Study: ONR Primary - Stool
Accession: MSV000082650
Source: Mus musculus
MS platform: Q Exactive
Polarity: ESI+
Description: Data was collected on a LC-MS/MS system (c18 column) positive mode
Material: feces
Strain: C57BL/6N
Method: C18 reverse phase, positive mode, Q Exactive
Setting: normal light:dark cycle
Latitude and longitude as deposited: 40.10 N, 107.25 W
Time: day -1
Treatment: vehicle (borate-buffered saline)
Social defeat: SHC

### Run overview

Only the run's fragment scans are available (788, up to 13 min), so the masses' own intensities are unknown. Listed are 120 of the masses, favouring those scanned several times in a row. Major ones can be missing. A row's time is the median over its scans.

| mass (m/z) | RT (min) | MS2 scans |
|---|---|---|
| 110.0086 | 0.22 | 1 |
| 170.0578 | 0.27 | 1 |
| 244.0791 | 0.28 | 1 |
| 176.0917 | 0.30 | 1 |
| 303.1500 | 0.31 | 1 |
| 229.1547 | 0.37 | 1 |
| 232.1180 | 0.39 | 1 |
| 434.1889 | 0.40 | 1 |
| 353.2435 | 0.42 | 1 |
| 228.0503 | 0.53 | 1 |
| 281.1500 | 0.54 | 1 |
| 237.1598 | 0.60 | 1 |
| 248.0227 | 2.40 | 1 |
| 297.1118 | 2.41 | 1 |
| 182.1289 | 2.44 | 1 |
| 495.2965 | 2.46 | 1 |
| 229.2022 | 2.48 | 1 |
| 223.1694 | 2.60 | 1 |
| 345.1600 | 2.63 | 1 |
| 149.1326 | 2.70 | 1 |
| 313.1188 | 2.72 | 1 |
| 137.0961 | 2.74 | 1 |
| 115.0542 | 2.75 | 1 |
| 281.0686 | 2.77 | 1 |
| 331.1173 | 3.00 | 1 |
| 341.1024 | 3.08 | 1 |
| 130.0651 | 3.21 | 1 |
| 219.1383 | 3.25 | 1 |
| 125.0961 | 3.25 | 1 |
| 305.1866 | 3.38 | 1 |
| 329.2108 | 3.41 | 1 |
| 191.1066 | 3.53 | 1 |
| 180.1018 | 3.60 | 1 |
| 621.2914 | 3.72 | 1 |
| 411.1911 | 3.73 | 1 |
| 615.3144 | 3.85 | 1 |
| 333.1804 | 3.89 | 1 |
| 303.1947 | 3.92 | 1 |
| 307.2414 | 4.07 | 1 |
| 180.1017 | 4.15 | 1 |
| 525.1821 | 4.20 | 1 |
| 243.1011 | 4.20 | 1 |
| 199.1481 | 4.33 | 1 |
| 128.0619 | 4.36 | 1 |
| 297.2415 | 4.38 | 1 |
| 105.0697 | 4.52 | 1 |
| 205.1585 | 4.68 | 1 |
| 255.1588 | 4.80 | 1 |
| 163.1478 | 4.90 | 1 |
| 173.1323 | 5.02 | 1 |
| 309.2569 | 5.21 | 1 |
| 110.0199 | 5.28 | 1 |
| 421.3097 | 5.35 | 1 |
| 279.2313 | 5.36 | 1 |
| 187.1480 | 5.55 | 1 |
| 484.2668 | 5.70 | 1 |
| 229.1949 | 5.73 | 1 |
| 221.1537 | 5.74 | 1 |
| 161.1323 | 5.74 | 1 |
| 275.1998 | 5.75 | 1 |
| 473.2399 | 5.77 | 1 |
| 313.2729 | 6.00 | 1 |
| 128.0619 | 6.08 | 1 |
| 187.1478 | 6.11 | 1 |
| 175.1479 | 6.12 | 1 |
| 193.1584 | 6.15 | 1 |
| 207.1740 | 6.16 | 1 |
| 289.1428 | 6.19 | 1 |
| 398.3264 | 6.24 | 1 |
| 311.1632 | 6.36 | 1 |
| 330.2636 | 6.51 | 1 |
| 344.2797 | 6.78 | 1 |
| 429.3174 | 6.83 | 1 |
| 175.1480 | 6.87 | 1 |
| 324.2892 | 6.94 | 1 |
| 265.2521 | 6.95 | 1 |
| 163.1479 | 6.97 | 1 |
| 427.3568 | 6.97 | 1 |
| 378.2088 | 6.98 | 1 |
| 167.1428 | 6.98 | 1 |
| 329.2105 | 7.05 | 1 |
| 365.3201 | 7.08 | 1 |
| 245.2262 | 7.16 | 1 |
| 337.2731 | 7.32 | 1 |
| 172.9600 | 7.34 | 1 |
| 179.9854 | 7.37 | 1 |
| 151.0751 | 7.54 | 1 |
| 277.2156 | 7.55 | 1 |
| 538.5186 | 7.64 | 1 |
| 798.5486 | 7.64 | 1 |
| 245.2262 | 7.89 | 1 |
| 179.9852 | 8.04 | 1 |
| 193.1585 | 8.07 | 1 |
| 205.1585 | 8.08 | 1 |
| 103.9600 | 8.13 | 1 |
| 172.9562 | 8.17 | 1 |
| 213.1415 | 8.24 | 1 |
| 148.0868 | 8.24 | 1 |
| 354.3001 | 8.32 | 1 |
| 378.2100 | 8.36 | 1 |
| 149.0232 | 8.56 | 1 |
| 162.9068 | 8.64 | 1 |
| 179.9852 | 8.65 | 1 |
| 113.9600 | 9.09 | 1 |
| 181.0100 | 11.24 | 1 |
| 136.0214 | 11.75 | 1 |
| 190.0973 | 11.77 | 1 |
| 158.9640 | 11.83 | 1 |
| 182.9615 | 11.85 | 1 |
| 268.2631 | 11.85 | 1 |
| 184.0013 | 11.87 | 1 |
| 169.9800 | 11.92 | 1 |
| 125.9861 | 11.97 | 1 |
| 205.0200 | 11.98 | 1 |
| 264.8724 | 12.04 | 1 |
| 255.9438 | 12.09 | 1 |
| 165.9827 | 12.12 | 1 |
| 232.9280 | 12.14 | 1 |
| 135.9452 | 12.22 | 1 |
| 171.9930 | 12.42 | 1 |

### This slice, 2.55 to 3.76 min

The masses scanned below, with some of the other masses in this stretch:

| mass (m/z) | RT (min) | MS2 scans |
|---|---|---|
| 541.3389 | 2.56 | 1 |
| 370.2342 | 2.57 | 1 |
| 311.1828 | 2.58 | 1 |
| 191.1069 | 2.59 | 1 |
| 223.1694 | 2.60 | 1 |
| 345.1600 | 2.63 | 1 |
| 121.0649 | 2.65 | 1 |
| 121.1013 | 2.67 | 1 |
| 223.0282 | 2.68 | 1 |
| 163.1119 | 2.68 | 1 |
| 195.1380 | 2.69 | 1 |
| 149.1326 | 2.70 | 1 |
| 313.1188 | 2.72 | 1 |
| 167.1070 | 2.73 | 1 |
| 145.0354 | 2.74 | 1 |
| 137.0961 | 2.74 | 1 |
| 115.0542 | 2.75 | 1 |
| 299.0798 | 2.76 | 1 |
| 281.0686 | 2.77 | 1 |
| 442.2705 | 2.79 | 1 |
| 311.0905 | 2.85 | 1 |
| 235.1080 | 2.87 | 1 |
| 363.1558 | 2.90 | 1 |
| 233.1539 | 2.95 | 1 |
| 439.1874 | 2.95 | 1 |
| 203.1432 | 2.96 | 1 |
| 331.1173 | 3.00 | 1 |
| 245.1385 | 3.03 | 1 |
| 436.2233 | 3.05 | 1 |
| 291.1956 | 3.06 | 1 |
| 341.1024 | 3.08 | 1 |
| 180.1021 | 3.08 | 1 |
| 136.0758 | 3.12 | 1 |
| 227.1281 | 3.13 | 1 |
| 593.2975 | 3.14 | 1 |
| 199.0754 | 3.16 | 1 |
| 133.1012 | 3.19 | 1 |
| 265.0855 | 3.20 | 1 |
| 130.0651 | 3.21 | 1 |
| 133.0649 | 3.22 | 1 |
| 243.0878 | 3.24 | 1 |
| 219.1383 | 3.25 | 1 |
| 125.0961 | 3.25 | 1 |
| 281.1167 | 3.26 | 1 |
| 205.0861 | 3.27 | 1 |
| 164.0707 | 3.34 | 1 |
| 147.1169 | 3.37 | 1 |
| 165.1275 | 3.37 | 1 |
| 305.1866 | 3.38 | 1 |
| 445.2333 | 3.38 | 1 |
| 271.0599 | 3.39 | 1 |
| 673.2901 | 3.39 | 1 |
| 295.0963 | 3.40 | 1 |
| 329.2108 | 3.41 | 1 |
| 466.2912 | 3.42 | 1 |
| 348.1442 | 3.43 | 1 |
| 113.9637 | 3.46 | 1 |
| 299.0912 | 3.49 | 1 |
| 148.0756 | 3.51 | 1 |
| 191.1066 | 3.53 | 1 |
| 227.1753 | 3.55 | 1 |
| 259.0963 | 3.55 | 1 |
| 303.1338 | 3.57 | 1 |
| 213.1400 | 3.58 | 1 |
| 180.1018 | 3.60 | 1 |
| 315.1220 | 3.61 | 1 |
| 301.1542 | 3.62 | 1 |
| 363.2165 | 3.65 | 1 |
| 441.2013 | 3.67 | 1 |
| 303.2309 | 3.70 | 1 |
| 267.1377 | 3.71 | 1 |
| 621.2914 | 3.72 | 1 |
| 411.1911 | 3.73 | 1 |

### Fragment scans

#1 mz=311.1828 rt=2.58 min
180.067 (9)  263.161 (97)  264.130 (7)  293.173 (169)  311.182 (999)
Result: Ion formula C15H28NaO5+; adduct and structure open. (p = 0.94).
Peaks:
  263.161 C14H24NaO3+
  293.173 C15H26NaO4+
  311.182 C15H28NaO5+ precursor

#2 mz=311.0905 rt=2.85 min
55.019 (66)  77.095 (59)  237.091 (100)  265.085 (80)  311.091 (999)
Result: Ion formula C18H15O5+; adduct and structure open. (p = 0.97).
Peaks:
  55.019 C3H3O+
  237.091 C16H13O2+
  265.085 C17H13O3+
  311.091 C18H15O5+ precursor

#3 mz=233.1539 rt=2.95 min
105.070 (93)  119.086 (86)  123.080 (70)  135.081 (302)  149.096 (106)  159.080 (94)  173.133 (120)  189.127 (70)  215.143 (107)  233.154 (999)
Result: Ion formula C15H21O2+; adduct and structure open. (p = 0.99).
Peaks:
  105.070 C8H9+
  119.086 C9H11+
  123.080 C8H11O+
  135.081 C9H11O+
  149.096 C10H13O+
  159.080 C11H11O+
  173.133 C13H17+
  189.127 C13H17O+
  215.143 C15H19O+
  233.154 C15H21O2+ precursor
Chance of each structure:
  CC1CCC(=O)C2(O)CC(=O)C3C(C3(C)C)C12C as [M+H-H2O]+ (0.13)
  Dictyophorine A, C=C(C)C1CCC2(C)CC(=O)C=C(C)C23OC13 as [M+H]+ (0.04)
  other (0.83)

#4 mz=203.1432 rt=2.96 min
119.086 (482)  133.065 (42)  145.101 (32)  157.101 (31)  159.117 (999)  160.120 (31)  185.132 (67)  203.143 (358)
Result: Ion formula C14H19O+; adduct and structure open. (p = 0.99).
Peaks:
  119.086 C9H11+
  133.065 C9H9O+
  159.117 C12H15+
  185.132 C14H17+
  203.143 C14H19O+ precursor

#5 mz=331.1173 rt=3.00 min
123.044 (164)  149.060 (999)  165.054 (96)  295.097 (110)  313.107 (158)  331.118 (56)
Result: Likely formula C18H18O6 ([M+H]+, ion C18H19O6+). (p = 0.99). Class: Furanoid lignans.
Peaks:
  123.044 C7H7O2+
  149.060 C9H9O2+
  165.054 C9H9O3+
  295.097 C18H15O4+
  313.107 C18H17O5+
  331.118 C18H19O6+ precursor
Chance of each structure for C18H18O6 [M+H]+:
  3,4-bis[(3,4-dihydroxyphenyl)methyl]oxolan-2-one, O=C1OCC(Cc2ccc(O)c(O)c2)C1Cc1ccc(O)c(O)c1 (0.13)
  O=C1OCC(Cc2cc(O)cc(O)c2)C1Cc1cc(O)cc(O)c1 (in silico) (0.06)
  other (0.81)

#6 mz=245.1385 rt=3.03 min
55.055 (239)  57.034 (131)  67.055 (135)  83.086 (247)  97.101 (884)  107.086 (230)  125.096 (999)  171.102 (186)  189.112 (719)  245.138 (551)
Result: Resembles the [M+H]+ spectrum of Diethyl 2-methyl-3-oxosuccinate (CCOC(=O)C(=O)C(C)C(=O)OCC, m/z 203.0914); the precursor differs by +C3H6. That gives C12H20O5 ([M+H]+). Treat the relationship as a lead only.
Peaks:
  55.055 C4H7+
  57.034 C3H5O+
  67.055 C5H7+
  83.086 C6H11+
  97.101 C7H13+
  107.086 C8H11+
  125.096 C8H13O+
  171.102 C9H15O3+
  189.112 C9H17O4+
  245.138 C12H21O5+ precursor

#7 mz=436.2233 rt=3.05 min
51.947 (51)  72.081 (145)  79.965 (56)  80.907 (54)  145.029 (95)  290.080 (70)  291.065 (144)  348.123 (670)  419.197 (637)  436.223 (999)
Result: Likely formula C25H29N3O4 ([M+H]+, ion C25H30N3O4+). (p = 0.95).
Peaks:
  72.081 C4H10N+
  145.029 C9H5O2+
  291.065 C18H11O4+
  348.123 C21H18NO4+
  419.197 C25H27N2O4+
  436.223 C25H30N3O4+ precursor
Chance of each structure for C25H29N3O4 [M+H]+:
  Cadabicine, O=C1C=Cc2ccc(O)c(c2)Oc2ccc(cc2)C=CC(=O)NCCCNCCCCN1 (0.22)
  O=C1C=Cc2ccc(cc2)Oc2cc(ccc2O)C=CC(=O)NCCCNCCCCN1 (in silico) (0.06)
  other (0.72)

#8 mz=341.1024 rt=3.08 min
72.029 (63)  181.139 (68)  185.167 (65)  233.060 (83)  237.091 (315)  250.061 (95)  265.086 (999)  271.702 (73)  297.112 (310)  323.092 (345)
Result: Likely formula C19H16O6 ([M+H]+, ion C19H17O6+). (p = 0.92).
Peaks:
  233.060 C16H9O2+
  237.091 C16H13O2+
  265.086 C17H13O3+
  297.112 C18H17O4+
  323.092 C19H15O5+

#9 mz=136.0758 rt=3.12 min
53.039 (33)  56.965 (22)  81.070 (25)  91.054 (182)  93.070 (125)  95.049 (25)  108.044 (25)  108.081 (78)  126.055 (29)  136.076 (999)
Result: Ion formula C8H10NO+; adduct and structure open. (p = 1.00).
Peaks:
  53.039 C4H5+
  81.070 C6H9+
  91.054 C7H7+
  93.070 C7H9+
  95.049 C6H7O+
  108.044 C6H6NO+
  108.081 C7H10N+
  136.076 C8H10NO+ precursor

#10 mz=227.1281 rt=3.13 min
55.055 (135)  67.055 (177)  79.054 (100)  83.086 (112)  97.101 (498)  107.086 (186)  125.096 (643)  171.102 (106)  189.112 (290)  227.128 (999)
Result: Ion formula C12H19O4+; adduct and structure open. (p = 1.00).
Peaks:
  55.055 C4H7+
  67.055 C5H7+
  79.054 C6H7+
  83.086 C6H11+
  97.101 C7H13+
  107.086 C8H11+
  125.096 C8H13O+
  171.102 C9H15O3+
  189.112 C9H17O4+
  227.128 C12H19O4+ precursor

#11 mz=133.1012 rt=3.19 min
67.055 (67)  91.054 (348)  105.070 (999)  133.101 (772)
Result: Ion formula C10H13+; adduct and structure open. (p = 1.00).
Peaks:
  67.055 C5H7+
  91.054 C7H7+
  105.070 C8H9+
  133.101 C10H13+ precursor

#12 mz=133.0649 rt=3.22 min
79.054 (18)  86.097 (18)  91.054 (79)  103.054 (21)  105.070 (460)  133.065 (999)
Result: Ion formula C9H9O+; adduct and structure open. (p = 1.00).
Peaks:
  91.054 C7H7+
  103.054 C8H7+
  105.070 C8H9+
  133.065 C9H9O+ precursor

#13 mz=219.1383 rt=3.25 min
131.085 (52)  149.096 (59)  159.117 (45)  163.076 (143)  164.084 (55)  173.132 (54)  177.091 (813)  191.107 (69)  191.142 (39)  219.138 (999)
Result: Ion formula C14H19O2+; adduct and structure open. (p = 0.99).
Peaks:
  131.085 C10H11+
  149.096 C10H13O+
  159.117 C12H15+
  163.076 C10H11O2+
  173.132 C13H17+
  177.091 C11H13O2+
  191.107 C12H15O2+
  191.142 C13H19O+
  219.138 C14H19O2+ precursor
Chance of each structure for C14H18O2 [M+H]+:
  2,2,7,7-tetramethyl-3,6-dihydrofuro[3,2-g][1]benzofuran, CC1(C)Cc2ccc3c(c2O1)OC(C)(C)C3 (0.12)
  3,8-dimethyl-2,3,4,7,8,9-hexahydropyrano[2,3-g]chromene, CC1COc2cc3c(cc2C1)OCC(C)C3 (0.05)
  2,2-dimethyl-7-(2-methylprop-2-enoxy)-3H-1-benzofuran, C=C(C)COc1cccc2c1OC(C)(C)C2 (0.04)
  other (0.79)

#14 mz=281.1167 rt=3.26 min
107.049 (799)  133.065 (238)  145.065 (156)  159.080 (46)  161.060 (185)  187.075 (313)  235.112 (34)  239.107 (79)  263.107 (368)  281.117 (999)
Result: Ion formula C18H17O3+; adduct and structure open. (p = 1.00).
Peaks:
  107.049 C7H7O+
  133.065 C9H9O+
  145.065 C10H9O+
  159.080 C11H11O+
  161.060 C10H9O2+
  187.075 C12H11O2+
  235.112 C17H15O+
  239.107 C16H15O2+
  263.107 C18H15O2+
  281.117 C18H17O3+ precursor
Chance of each structure:
  Enterolactone, O=C1OCC(Cc2cccc(O)c2)C1Cc1cccc(O)c1 as [M+H-H2O]+ (0.24)
  O=CC(=Cc1ccc(O)cc1)CC=Cc1ccc(O)cc1 as [M+H]+ (0.09)
  other (0.67)

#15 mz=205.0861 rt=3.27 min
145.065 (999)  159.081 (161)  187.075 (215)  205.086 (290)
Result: Ion formula C12H13O3+; adduct and structure open. (p = 1.00).
Peaks:
  145.065 C10H9O+
  159.081 C11H11O+
  187.075 C12H11O2+
  205.086 C12H13O3+ precursor

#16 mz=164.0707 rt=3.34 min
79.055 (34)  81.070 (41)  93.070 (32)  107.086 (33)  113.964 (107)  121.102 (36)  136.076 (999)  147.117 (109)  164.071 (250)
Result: Ion formula C9H10NO2+; adduct and structure open. (p = 0.98).
Peaks:
  81.070 C6H9+
  136.076 C8H10NO+
  164.071 C9H10NO2+ precursor
Chance of each structure for C9H11NO3 [M+H-H2O]+:
  Tyrosine, NC(Cc1ccc(O)cc1)C(=O)O (0.15)
  2-(2-imino-6-oxocyclohexylidene)propanoic acid, CC(C(=O)O)=C1C(=N)CCCC1=O (0.05)
  CC(=O)c1c(CO)cnc(C)c1O (0.04)
  3-Hydroxyphenylalanine, NC(Cc1cccc(O)c1)C(=O)O (0.03)
  other (0.73)

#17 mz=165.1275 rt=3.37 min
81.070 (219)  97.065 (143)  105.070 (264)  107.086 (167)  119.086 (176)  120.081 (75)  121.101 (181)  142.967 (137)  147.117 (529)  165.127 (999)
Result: The ion is best explained as C11H17O+.
Peaks:
  81.070 C6H9+
  97.065 C6H9O+
  105.070 C8H9+
  107.086 C8H11+
  119.086 C9H11+
  121.101 C9H13+
  147.117 C11H15+
  165.127 C11H17O+ precursor

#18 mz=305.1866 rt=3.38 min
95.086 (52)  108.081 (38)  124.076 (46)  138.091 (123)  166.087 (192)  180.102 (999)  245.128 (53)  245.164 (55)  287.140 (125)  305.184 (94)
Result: Ion formula C17H25N2O3+; adduct and structure open. (p = 0.98).
Peaks:
  95.086 C7H11+
  124.076 C7H10NO+
  138.091 C8H12NO+
  166.087 C9H12NO2+
  180.102 C10H14NO2+
  245.128 C14H17N2O2+
  245.164 C15H21N2O+
  305.184 C17H25N2O3+ precursor

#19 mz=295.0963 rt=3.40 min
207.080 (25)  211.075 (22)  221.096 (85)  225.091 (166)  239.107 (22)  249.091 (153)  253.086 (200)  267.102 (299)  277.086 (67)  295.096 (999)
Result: Ion formula C18H15O4+; adduct and structure open. (p = 1.00).
Peaks:
  207.080 C15H11O+
  211.075 C14H11O2+
  221.096 C16H13O+
  225.091 C15H13O2+
  239.107 C16H15O2+
  249.091 C17H13O2+
  253.086 C16H13O3+
  267.102 C17H15O3+
  277.086 C18H13O3+
  295.096 C18H15O4+ precursor

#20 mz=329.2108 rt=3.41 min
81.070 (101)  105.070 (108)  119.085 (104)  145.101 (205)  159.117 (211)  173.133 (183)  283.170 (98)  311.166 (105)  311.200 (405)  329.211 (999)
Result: Ion formula C21H29O3+; adduct and structure open. (p = 1.00).
Peaks:
  81.070 C6H9+
  105.070 C8H9+
  119.085 C9H11+
  145.101 C11H13+
  159.117 C12H15+
  173.133 C13H17+
  283.170 C19H23O2+
  311.200 C21H27O2+
  329.211 C21H29O3+ precursor

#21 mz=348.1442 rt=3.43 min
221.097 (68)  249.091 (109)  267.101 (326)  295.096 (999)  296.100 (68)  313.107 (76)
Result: Likely formula C18H18O6 ([M+NH4]+, ion C18H22NO6+). (p = 0.98).
Peaks:
  221.097 C16H13O+
  249.091 C17H13O2+
  267.101 C17H15O3+
  295.096 C18H15O4+
  313.107 C18H17O5+

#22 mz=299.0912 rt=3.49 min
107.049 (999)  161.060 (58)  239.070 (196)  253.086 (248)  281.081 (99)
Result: Ion formula C17H15O5+; adduct and structure open. (p = 1.00).
Peaks:
  107.049 C7H7O+
  161.060 C10H9O2+
  239.070 C15H11O3+
  253.086 C16H13O3+
  281.081 C17H13O4+

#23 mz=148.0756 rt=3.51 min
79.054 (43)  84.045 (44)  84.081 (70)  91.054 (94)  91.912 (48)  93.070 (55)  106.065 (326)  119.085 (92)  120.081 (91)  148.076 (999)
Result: Ion formula C9H10NO+; adduct and structure open. (p = 0.99).
Peaks:
  79.054 C6H7+
  84.045 C4H6NO+
  91.054 C7H7+
  93.070 C7H9+
  106.065 C7H8N+
  120.081 C8H10N+
  148.076 C9H10NO+ precursor

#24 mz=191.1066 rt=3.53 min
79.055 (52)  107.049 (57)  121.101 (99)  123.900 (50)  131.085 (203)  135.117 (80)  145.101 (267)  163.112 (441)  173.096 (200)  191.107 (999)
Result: Ion formula C12H15O2+; adduct and structure open. (p = 1.00).
Peaks:
  79.055 C6H7+
  107.049 C7H7O+
  121.101 C9H13+
  131.085 C10H11+
  135.117 C10H15+
  145.101 C11H13+
  163.112 C11H15O+
  173.096 C12H13O+
  191.107 C12H15O2+ precursor

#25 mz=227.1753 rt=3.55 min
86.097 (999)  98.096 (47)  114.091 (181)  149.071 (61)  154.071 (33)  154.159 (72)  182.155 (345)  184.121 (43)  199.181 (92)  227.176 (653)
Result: Likely formula C12H22N2O2 ([M+H]+, ion C12H23N2O2+). (p = 0.97).
Peaks:
  86.097 C5H12N+
  98.096 C6H12N+
  114.091 C6H12NO+
  154.159 C10H20N+
  182.155 C11H20NO+
  199.181 C11H23N2O+
  227.176 C12H23N2O2+ precursor
Chance of each structure for C12H22N2O2 [M+H]+:
  Cyclo(L-leucyl-leucyl), CC(C)CC1NC(=O)C(CC(C)C)NC1=O (0.51)
  Cyclo-(Leu-Ile), CCC(C)C1N=C(O)C(CC(C)C)N=C1O (0.04)
  other (0.45)

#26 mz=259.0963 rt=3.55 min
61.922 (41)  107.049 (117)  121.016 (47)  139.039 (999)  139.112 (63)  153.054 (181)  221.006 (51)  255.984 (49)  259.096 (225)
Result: Ion formula C15H15O4+; adduct and structure open. (p = 1.00).
Peaks:
  107.049 C7H7O+
  139.039 C7H7O3+
  153.054 C8H9O3+
  259.096 C15H15O4+ precursor

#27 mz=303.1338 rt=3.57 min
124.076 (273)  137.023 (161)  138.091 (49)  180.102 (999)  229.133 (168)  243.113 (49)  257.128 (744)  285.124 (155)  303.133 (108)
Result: Likely formula C16H18N2O4 ([M+H]+, ion C16H19N2O4+). (p = 0.93).
Peaks:
  124.076 C7H10NO+
  137.023 C7H5O3+
  138.091 C8H12NO+
  180.102 C10H14NO2+
  229.133 C14H17N2O+
  243.113 C14H15N2O2+
  257.128 C15H17N2O2+
  285.124 C16H17N2O3+
  303.133 C16H19N2O4+ precursor
Chance of each structure for C16H18N2O4 [M+H]+:
  C=CC1=C(C)C(=CC2=C(C)C(CCC(=O)O)C(=O)N2)NC1=O (0.17)
  other (0.83)

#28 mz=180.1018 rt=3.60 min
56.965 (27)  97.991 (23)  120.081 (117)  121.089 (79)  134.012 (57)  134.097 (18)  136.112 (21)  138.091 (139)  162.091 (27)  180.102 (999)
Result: Ion formula C10H14NO2+; adduct and structure open. (p = 0.99).
Peaks:
  120.081 C8H10N+
  121.089 C8H11N+•
  134.097 C9H12N+
  136.112 C9H14N+
  138.091 C8H12NO+
  162.091 C10H12NO+
  180.102 C10H14NO2+ precursor

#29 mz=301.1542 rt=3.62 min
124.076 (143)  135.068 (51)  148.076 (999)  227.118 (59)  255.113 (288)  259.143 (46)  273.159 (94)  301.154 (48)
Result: Ion formula C17H21N2O3+; adduct and structure open. (p = 1.00).
Peaks:
  124.076 C7H10NO+
  148.076 C9H10NO+
  227.118 C14H15N2O+
  255.113 C15H15N2O2+
  259.143 C15H19N2O2+
  273.159 C16H21N2O2+
  301.154 C17H21N2O3+ precursor

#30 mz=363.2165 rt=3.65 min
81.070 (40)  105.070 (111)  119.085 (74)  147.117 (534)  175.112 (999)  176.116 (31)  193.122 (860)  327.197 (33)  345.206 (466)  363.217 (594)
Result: Ion formula C21H31O5+; adduct and structure open. (p = 1.00).
Peaks:
  105.070 C8H9+
  119.085 C9H11+
  147.117 C11H15+
  175.112 C12H15O+
  193.122 C12H17O2+
  345.206 C21H29O4+
  363.217 C21H31O5+ precursor
Chance of each structure for C21H30O5 [M+H]+:
  Poststerone, CC(=O)C1CCC2(O)C3=CC(=O)C4CC(O)C(O)CC4(C)C3CCC12C (0.12)
  Chaetopenoid D, CCC(C=CC=CC(=O)OC1C=CC2=CC(O)C(O)CC2(C)C1C)CO (0.11)
  other (0.77)

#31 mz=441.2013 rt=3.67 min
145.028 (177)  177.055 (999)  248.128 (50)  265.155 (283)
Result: Level 3: C24H28N2O6 | [M+H]+ | Diferuloyl putrescine or isomer | COc1cc(C=CC(=O)NCCCCNC(=O)C=Cc2ccc(O)c(OC)c2)ccc1O.
Peaks:
  145.028 C9H5O2+
  177.055 C10H9O3+
  248.128 C14H18NO3+
  265.155 C14H21N2O3+

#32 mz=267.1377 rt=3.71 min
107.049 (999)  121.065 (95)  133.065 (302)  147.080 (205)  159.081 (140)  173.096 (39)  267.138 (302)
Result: Ion formula C18H19O2+; adduct and structure open. (p = 1.00).
Peaks:
  107.049 C7H7O+
  121.065 C8H9O+
  133.065 C9H9O+
  147.080 C10H11O+
  159.081 C11H11O+
  267.138 C18H19O2+ precursor

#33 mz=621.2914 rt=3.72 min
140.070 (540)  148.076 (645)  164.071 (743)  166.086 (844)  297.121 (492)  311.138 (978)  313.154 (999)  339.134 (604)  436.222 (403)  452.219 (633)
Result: Likely formula C33H40N4O8 ([M+H]+, ion C33H41N4O8+). (p = 0.96).
Peaks:
  140.070 C7H10NO2+
  148.076 C9H10NO+
  164.071 C9H10NO2+
  166.086 C9H12NO2+
  297.121 C14H19NO6+•
  311.138 C18H19N2O3+
  313.154 C18H21N2O3+
  339.134 C19H19N2O4+
  436.222 C25H30N3O4+
  452.219 C25H30N3O5+

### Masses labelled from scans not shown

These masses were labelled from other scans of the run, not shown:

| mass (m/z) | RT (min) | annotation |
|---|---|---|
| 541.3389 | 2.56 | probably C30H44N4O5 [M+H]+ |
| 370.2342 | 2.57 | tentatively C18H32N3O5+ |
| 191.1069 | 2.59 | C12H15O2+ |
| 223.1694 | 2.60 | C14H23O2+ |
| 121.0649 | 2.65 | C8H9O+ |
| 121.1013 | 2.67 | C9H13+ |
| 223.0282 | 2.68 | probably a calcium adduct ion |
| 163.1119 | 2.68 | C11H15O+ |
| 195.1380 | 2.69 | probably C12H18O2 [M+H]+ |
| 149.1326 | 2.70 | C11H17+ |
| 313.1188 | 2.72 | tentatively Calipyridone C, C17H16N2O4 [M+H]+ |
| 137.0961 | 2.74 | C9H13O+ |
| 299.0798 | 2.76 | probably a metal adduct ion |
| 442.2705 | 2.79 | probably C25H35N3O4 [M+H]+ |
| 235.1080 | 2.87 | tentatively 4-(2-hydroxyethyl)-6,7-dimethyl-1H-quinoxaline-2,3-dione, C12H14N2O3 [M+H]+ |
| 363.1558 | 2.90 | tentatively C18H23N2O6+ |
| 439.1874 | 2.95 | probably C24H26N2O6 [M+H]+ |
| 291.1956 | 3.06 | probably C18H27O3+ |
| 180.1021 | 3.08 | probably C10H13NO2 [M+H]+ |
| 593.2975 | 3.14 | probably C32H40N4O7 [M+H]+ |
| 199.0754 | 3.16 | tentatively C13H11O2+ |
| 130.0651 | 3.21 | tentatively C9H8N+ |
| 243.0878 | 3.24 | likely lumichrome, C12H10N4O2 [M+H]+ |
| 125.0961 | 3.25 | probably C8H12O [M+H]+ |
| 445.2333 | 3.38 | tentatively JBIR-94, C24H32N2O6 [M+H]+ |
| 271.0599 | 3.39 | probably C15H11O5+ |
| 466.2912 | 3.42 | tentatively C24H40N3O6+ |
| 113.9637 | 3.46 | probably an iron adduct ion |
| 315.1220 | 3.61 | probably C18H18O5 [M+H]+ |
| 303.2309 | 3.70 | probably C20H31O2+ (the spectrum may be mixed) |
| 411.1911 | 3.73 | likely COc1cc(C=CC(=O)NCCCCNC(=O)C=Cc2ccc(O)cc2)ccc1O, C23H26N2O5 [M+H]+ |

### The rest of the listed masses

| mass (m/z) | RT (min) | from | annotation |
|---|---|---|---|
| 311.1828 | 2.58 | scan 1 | C15H28NaO5+ |
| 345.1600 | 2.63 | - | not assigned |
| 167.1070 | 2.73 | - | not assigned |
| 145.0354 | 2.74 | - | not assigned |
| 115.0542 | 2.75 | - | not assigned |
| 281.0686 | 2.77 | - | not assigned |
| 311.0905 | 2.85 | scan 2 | C18H15O5+ |
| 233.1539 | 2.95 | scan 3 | C15H21O2+ |
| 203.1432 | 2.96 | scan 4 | C14H19O+ |
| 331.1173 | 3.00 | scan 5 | probably C18H18O6 [M+H]+ |
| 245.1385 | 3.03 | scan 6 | probably C12H20O5 [M+H]+ |
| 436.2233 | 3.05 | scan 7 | probably C25H29N3O4 [M+H]+ |
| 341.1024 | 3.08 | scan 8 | probably C19H16O6 [M+H]+ |
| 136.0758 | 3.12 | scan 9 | C8H10NO+ |
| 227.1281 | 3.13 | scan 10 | C12H19O4+ |
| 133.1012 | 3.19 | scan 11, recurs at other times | C10H13+ (perhaps background, or a peak's tail) |
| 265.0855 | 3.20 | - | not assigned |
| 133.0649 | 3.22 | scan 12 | C9H9O+ |
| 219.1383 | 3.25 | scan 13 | C14H19O2+ |
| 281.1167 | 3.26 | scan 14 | C18H17O3+ |
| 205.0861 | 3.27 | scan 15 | C12H13O3+ |
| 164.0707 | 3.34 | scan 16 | C9H10NO2+ |
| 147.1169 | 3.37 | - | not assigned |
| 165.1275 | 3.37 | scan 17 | C11H17O+ |
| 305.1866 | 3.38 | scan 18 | C17H25N2O3+ |
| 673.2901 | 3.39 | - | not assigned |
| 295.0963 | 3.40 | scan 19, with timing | probably [M+H-2H2O]+ of the molecule that gives 348.1442 (C18H18O6) |
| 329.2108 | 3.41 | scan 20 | C21H29O3+ |
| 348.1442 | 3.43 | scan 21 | probably C18H18O6 [M+NH4]+ |
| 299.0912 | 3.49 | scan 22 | C17H15O5+ |
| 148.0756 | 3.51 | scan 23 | C9H10NO+ |
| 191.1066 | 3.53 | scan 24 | C12H15O2+ |
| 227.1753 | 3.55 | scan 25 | probably C12H22N2O2 [M+H]+ |
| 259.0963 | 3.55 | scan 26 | C15H15O4+ |
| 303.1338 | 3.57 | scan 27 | probably C16H18N2O4 [M+H]+ |
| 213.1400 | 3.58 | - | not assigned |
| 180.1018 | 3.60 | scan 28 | C10H14NO2+ |
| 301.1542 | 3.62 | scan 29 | C17H21N2O3+ |
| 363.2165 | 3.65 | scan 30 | C21H31O5+ |
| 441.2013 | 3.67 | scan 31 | tentatively Diferuloyl putrescine or an isomer, C24H28N2O6 [M+H]+ |
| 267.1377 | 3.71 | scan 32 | C18H19O2+ |
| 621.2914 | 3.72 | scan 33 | probably C33H40N4O8 [M+H]+ |

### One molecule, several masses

- At 3.43 min, 2 masses probably come from one molecule, C18H18O6: 348.1442 [M+NH4]+ and 295.0963 [M+H-2H2O]+.